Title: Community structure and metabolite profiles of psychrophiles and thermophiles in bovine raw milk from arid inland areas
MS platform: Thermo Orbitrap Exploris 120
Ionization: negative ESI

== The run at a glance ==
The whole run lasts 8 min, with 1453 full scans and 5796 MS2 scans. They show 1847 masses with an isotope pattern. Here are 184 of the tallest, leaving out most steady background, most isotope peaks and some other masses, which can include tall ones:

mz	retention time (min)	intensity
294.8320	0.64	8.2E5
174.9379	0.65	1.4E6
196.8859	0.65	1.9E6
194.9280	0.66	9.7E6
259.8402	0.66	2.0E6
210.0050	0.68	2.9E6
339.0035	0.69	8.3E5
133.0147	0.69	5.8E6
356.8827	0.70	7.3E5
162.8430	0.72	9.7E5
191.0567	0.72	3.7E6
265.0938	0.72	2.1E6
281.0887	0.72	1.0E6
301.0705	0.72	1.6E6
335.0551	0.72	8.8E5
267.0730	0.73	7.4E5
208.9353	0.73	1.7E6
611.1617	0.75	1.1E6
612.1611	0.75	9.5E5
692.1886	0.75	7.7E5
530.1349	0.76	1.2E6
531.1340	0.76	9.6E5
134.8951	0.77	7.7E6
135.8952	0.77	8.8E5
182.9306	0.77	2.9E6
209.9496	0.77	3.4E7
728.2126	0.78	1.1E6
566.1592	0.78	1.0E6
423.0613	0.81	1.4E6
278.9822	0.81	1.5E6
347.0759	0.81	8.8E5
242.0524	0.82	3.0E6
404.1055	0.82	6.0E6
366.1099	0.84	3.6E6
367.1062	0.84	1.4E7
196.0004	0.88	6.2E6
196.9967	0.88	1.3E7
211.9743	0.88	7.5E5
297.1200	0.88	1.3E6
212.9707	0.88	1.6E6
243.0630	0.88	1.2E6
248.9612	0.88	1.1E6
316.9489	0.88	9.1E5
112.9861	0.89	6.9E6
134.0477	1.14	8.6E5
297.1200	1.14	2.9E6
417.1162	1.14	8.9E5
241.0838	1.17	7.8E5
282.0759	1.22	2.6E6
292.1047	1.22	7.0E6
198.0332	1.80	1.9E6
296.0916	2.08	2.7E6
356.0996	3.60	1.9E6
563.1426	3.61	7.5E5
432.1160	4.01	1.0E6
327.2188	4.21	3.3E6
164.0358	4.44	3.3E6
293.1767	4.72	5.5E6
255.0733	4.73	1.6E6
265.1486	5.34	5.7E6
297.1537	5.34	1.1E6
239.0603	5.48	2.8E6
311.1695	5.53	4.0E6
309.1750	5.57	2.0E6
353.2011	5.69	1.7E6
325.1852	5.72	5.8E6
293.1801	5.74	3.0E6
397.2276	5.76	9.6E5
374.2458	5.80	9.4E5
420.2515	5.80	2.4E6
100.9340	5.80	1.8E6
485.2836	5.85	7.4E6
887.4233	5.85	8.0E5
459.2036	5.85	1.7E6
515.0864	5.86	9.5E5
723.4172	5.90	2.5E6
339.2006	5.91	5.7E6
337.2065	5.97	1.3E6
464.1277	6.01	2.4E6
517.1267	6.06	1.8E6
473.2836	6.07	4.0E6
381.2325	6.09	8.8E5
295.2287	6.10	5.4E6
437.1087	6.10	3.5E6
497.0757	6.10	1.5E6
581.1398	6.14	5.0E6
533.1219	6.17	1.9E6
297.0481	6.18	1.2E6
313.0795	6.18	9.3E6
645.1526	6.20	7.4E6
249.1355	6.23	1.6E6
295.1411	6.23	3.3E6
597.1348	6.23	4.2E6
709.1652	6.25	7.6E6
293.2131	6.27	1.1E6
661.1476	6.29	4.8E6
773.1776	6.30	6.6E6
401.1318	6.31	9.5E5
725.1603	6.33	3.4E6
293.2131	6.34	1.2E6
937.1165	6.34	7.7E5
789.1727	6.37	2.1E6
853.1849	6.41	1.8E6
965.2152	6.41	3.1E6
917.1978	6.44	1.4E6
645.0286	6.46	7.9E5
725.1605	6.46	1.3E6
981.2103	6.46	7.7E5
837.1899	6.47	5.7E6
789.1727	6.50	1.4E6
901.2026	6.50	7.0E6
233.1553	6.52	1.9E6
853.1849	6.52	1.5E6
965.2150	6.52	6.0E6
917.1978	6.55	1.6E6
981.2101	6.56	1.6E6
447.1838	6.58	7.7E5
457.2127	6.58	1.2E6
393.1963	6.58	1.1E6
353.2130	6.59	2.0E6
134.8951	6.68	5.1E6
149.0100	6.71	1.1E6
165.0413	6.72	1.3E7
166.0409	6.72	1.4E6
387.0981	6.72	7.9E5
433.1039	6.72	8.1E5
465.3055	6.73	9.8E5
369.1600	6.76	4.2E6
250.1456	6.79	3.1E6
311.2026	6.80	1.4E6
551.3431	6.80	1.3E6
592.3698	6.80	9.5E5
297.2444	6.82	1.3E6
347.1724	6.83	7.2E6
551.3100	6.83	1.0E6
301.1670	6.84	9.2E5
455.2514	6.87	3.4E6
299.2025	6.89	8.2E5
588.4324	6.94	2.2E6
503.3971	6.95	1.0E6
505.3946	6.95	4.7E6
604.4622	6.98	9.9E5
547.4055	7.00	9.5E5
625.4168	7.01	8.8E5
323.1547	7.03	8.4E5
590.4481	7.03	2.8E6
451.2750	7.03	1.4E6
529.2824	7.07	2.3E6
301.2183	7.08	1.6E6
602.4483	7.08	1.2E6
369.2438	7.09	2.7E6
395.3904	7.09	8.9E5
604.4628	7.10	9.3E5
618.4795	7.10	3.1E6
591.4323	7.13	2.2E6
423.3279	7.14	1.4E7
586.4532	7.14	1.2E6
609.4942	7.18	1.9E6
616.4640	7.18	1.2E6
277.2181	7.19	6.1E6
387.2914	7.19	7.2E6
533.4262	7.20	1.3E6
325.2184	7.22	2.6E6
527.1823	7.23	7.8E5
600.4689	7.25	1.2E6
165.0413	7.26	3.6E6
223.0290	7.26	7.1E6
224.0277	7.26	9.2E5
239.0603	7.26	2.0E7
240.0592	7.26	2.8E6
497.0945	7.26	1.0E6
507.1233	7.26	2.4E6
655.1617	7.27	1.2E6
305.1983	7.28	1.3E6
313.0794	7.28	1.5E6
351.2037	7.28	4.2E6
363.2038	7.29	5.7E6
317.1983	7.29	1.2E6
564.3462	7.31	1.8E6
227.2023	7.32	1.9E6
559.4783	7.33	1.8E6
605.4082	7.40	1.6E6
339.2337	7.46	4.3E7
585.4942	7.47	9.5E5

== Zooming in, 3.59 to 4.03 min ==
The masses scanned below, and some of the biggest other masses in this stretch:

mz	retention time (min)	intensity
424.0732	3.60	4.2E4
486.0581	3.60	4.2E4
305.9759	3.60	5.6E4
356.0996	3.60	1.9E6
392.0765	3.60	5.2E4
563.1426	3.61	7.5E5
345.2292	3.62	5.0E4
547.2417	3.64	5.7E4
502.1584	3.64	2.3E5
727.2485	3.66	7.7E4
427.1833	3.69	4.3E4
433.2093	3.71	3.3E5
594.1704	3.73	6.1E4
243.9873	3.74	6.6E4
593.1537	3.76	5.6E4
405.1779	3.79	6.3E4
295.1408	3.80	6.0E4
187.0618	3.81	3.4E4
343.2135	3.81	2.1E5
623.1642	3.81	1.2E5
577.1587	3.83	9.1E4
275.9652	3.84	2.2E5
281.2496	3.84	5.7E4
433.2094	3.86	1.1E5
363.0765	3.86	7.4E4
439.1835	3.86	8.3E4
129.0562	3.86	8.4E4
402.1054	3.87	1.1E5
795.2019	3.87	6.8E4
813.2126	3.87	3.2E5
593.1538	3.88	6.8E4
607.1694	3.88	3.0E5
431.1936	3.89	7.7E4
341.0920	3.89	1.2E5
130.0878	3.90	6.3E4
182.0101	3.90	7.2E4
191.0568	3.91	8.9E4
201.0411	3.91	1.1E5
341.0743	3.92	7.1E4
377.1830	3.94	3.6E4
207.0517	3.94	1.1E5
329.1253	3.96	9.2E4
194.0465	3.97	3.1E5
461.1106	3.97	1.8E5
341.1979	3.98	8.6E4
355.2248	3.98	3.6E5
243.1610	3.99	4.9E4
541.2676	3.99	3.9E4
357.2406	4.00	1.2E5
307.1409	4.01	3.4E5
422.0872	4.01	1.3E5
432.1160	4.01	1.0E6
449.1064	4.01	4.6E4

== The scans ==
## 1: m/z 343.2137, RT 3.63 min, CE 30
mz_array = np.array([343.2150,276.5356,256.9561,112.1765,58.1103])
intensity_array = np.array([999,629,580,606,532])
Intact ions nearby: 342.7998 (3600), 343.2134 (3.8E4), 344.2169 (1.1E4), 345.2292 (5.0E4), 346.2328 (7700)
The ion is C18H31O6-. A better scan would help confirm this. Some main peaks are unassigned, so the spectrum may be mixed.

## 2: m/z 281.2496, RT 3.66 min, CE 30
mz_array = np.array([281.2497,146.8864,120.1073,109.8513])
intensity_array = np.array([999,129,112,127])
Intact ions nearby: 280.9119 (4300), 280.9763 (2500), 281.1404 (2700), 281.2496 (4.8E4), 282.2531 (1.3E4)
The ion is C18H33O2-. Possibly formed in the source.

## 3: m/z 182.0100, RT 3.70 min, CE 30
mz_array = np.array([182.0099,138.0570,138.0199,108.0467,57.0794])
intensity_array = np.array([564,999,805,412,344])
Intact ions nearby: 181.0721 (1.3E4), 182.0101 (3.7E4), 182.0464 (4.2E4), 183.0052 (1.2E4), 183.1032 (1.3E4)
C7H4NO5-; most likely C7H5NO5 as [M-H]-. No structure assigned. Some main peaks are unassigned, so the spectrum may be mixed. The spectrum may be mixed.

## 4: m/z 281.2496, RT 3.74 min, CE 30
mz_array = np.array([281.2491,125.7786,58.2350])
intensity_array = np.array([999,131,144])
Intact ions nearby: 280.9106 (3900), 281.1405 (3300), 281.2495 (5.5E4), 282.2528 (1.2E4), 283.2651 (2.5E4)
The ion is C18H33O2-. A better scan would help confirm this.

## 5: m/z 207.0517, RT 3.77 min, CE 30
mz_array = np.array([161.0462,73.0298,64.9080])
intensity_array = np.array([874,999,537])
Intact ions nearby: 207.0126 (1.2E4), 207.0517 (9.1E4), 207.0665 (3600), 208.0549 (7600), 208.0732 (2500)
The ion is C7H11O7-.
Peaks: 73.0298 = C3H5O2- | 161.0462 = C6H9O5-

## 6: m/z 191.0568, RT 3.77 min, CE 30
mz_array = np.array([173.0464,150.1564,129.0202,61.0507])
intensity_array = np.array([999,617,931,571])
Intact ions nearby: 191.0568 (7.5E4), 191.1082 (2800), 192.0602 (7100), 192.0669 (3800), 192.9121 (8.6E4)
The ion is C7H11O6-.
Peaks: 129.0202 = C5H5O4- | 173.0464 = C7H9O5-

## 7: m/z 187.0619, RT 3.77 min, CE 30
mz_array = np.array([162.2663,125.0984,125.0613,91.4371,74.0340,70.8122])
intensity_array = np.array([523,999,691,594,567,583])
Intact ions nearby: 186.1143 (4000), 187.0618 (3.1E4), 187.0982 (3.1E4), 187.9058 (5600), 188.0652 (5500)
Tentative composition C8H11O5-. Some main peaks are unassigned, so the spectrum may be mixed. The spectrum may be mixed.

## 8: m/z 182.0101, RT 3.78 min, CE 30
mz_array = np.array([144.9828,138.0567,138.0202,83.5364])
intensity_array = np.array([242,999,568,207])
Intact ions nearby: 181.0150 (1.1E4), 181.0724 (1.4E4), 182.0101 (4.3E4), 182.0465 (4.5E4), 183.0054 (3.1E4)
C7H4NO5-; most likely C7H5NO5 as [M-H]-. No structure assigned. Some main peaks are unassigned, so the spectrum may be mixed. The spectrum may be mixed.

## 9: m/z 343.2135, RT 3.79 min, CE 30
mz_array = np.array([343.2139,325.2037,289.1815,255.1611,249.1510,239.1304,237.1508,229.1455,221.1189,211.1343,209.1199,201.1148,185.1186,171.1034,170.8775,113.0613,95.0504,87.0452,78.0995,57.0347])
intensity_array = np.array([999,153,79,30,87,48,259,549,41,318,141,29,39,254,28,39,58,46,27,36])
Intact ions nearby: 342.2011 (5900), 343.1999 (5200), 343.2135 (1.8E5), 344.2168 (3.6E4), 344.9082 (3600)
C18H31O6-; most likely C18H32O6 as [M-H]-. No structure assigned. Class: Fatty Acyls.
Peaks: 57.0347 = C3H5O- | 87.0452 = C4H7O2- | 95.0504 = C6H7O- | 113.0613 = C6H9O2- | 171.1034 = C9H15O3- | 185.1186 = C10H17O3- | 201.1148 = C10H17O4- | 209.1199 = C12H17O3- | 211.1343 = C12H19O3- | 229.1455 = C12H21O4- | 237.1508 = C14H21O3- | 239.1304 = C13H19O4- | 249.1510 = C15H21O3- | 255.1611 = C14H23O4- | 289.1815 = C18H25O3- | 325.2037 = C18H29O5- | 343.2139 = precursor

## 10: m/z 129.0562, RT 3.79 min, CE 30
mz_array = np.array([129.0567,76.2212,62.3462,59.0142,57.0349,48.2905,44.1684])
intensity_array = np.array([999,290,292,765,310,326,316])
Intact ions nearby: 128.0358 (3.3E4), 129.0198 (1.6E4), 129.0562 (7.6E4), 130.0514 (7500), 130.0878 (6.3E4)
The ion is C6H9O3-.

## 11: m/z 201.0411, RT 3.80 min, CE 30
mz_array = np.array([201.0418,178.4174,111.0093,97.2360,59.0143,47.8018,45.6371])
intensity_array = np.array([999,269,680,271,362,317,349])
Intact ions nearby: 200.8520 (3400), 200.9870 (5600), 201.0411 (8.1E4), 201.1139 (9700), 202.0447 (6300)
The ion is C8H9O6-.

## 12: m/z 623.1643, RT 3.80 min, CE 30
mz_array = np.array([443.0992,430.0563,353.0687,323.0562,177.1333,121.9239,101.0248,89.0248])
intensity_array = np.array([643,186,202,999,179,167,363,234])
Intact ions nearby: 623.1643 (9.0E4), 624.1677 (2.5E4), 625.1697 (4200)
[M-H]- of C28H32O16; a weak lead is Isoscoparin 2''-O-glucoside, COc1cc(-c2cc(=O)c3c(O)c(C4OC(CO)C(O)C(O)C4OC4OC(CO)C(O)C(O)C4O)c(O)cc3o2)ccc1O or something close to it. Class: Flavonoids.
Peaks: 89.0248 = C3H5O3- | 101.0248 = C4H5O3- | 323.0562 = C18H11O6- | 353.0687 = C19H13O7- | 430.0563 = C20H14O11-• | 443.0992 = C22H19O10-

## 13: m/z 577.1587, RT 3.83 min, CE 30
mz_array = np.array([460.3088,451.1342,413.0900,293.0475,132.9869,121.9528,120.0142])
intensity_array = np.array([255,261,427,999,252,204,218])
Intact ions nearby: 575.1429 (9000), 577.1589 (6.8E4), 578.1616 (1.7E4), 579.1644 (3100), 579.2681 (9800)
[M-H]- of C27H30O14; a weak lead is Vitexin-2''-O-rhamnoside, CC1OC(OC2C(c3c(O)cc(O)c4c(=O)cc(-c5ccc(O)cc5)oc34)OC(CO)C(O)C2O)C(O)C(O)C1O or something close to it.
Peaks: 293.0475 = C17H9O5- | 413.0900 = C21H17O9-

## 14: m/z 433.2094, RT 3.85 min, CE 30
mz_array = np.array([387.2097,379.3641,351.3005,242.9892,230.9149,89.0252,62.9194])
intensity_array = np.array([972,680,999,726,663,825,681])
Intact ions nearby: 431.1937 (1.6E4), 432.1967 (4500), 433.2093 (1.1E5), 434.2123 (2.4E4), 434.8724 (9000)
Tentative composition C20H33O10-. Some main peaks are unassigned, so the spectrum may be mixed.

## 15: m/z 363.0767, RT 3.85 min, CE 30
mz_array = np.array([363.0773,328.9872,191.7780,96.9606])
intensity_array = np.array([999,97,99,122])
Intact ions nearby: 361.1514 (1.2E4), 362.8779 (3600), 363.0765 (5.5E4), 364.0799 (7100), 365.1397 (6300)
Tentative composition C14H19O9S-.

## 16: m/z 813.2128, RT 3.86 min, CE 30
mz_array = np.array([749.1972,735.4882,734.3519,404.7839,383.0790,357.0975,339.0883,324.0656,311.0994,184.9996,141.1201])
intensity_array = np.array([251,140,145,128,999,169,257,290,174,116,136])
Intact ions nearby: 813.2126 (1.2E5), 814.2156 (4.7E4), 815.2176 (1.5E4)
Tentative composition C35H41O22-.
Peaks: 311.0994 = C11H19O10- | 324.0656 = C18H12O6-• | 339.0883 = C19H15O6- | 383.0790 = C20H15O8- | 749.1972 = C34H37O19-

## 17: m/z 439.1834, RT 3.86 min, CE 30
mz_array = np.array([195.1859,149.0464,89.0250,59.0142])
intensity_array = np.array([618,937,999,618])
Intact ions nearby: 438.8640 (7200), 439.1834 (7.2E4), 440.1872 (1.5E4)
The ion is C18H31O12-.
Chance of each structure for C17H30O10 [M+HCOO]-: 3-Hexenylvicianoside, CCC=CCCOC1OC(COC2OCC(O)C(O)C2O)C(O)C(O)C1O, p=0.14 | CCC=CCCOC1OC(CO)C(O)C(O)C1OC1OCC(O)C(O)C1O, p=0.05 | none of these, p=0.81
Peaks: 59.0142 = C2H3O2- | 89.0250 = C3H5O3- | 149.0464 = C5H9O5-

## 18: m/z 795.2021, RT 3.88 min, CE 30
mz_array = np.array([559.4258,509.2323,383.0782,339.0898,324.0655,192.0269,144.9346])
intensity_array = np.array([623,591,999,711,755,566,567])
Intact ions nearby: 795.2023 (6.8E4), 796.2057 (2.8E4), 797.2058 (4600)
Tentative composition C35H39O21-. This ion alone may not settle the call.

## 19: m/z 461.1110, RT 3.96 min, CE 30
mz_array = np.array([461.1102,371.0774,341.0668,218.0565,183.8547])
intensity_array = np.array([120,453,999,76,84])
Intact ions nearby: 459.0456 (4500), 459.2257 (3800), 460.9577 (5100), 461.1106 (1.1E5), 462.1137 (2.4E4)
Likely Isoscoparin, COc1cc(-c2cc(=O)c3c(O)c(C4OC(CO)C(O)C(O)C4O)c(O)cc3o2)ccc1O or a close isomer (C22H22O11, [M-H]-). Class: Flavonoids.
Chance of each structure for C22H22O11 [M-H]-: Isoscoparin, COc1cc(-c2cc(=O)c3c(O)c(C4OC(CO)C(O)C(O)C4O)c(O)cc3o2)ccc1O, p=0.40 | Swertiajaponin, COc1cc2oc(-c3ccc(O)c(O)c3)cc(=O)c2c(O)c1C1OC(CO)C(O)C(O)C1O, p=0.08 | none of these, p=0.52
Peaks: 341.0668 = C18H13O7- | 371.0774 = C19H15O8- | 461.1102 = precursor

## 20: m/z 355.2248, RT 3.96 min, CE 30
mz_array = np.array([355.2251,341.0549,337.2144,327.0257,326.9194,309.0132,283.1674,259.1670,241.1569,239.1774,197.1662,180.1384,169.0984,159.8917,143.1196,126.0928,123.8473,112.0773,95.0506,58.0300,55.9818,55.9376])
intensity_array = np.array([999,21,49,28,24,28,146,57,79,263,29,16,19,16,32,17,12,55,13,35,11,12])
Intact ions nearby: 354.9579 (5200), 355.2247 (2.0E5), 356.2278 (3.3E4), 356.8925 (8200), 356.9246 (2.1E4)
C18H31N2O5-; most likely C18H32N2O5 as [M-H]-. No structure assigned.
Peaks: 58.0300 = C2H4NO- | 95.0506 = C6H7O- | 112.0773 = C6H10NO- | 126.0928 = C7H12NO- | 143.1196 = C7H15N2O- | 169.0984 = C8H13N2O2- | 197.1662 = C11H21N2O- | 239.1774 = C13H23N2O2- | 241.1569 = C12H21N2O3- | 259.1670 = C12H23N2O4- | 283.1674 = C14H23N2O4- | 337.2144 = C18H29N2O4- | 355.2251 = precursor

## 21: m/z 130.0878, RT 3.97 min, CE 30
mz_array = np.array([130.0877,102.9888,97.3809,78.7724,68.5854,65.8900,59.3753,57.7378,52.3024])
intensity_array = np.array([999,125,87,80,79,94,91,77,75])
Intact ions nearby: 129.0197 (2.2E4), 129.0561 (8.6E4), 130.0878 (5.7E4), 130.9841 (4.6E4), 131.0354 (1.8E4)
The ion is C6H12NO2-. A better scan would help confirm this.

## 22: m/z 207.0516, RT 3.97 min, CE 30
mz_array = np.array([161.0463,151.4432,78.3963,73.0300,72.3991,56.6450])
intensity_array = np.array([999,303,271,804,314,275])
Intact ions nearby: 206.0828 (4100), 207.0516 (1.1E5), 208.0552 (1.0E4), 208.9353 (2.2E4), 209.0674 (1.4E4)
The ion is C7H11O7-.
Peaks: 73.0300 = C3H5O2- | 161.0463 = C6H9O5-

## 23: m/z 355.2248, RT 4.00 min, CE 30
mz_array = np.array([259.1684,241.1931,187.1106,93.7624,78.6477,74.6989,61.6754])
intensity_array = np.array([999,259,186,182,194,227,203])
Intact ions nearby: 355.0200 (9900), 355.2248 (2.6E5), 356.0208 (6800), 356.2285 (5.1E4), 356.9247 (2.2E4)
Tentative composition C18H31N2O5-.

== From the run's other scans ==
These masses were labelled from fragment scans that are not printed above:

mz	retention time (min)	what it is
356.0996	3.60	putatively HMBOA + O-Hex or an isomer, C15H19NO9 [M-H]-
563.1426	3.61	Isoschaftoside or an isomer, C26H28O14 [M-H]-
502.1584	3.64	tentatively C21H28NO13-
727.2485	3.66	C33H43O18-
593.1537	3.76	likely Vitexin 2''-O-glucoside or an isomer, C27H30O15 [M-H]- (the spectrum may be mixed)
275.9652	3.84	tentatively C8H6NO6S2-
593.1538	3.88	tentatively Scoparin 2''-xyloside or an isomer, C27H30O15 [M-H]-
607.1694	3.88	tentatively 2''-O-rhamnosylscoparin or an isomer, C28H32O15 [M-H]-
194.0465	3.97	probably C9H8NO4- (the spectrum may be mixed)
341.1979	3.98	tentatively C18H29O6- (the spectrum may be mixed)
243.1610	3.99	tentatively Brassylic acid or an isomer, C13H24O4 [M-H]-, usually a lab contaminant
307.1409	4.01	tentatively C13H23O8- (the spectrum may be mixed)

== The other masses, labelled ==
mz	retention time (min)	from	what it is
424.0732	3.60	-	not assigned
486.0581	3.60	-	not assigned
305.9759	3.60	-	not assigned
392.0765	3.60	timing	probably [M+Cl]- of the molecule that gives 356.0996 (putatively HMBOA + O-Hex or an isomer)
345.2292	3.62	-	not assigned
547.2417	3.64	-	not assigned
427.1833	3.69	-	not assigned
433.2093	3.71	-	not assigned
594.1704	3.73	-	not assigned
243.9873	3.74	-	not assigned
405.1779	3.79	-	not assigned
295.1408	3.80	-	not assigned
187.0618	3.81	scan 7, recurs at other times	tentatively C8H11O5- (the spectrum may be mixed) (perhaps background, or a peak's tail)
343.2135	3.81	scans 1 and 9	probably C18H32O6 [M-H]-
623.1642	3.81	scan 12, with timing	tentatively Isoscoparin 2''-O-glucoside or an isomer, C28H32O16 [M-H]-, though it may just be [M+HCOO]- of the molecule that gives 577.1587 (tentatively Vitexin-2''-O-rhamnoside or an isomer)
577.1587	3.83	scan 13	tentatively Vitexin-2''-O-rhamnoside or an isomer, C27H30O14 [M-H]-
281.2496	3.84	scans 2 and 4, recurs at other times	probably C18H33O2- (perhaps background, or a peak's tail)
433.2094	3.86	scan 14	tentatively C20H33O10- (the spectrum may be mixed)
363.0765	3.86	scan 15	tentatively C14H19O9S-
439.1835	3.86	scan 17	C18H31O12-
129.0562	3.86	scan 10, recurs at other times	probably C6H9O3- (perhaps background, or a peak's tail)
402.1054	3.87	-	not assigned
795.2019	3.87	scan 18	tentatively C35H39O21-
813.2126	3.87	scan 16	tentatively C35H41O22-
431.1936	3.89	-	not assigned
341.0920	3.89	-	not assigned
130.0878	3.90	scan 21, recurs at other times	probably C6H12NO2- (perhaps background, or a peak's tail)
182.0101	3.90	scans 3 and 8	probably C7H5NO5 [M-H]- (the spectrum may be mixed)
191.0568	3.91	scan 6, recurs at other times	C7H11O6- (perhaps background, or a peak's tail)
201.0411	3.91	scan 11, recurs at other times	probably C8H9O6- (perhaps background, or a peak's tail)
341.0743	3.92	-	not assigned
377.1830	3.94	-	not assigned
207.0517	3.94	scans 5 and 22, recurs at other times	C7H11O7- (perhaps background, or a peak's tail)
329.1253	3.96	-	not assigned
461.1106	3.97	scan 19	likely Isoscoparin or an isomer, C22H22O11 [M-H]-
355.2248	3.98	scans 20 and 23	probably C18H32N2O5 [M-H]-
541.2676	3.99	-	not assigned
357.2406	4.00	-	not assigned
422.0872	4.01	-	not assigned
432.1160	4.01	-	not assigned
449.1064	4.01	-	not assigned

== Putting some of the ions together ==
- At 3.60 min, 2 masses probably come from one molecule, putatively HMBOA + O-Hex or an isomer (C15H19NO9): 356.0996 [M-H]- and 392.0765 [M+Cl]-.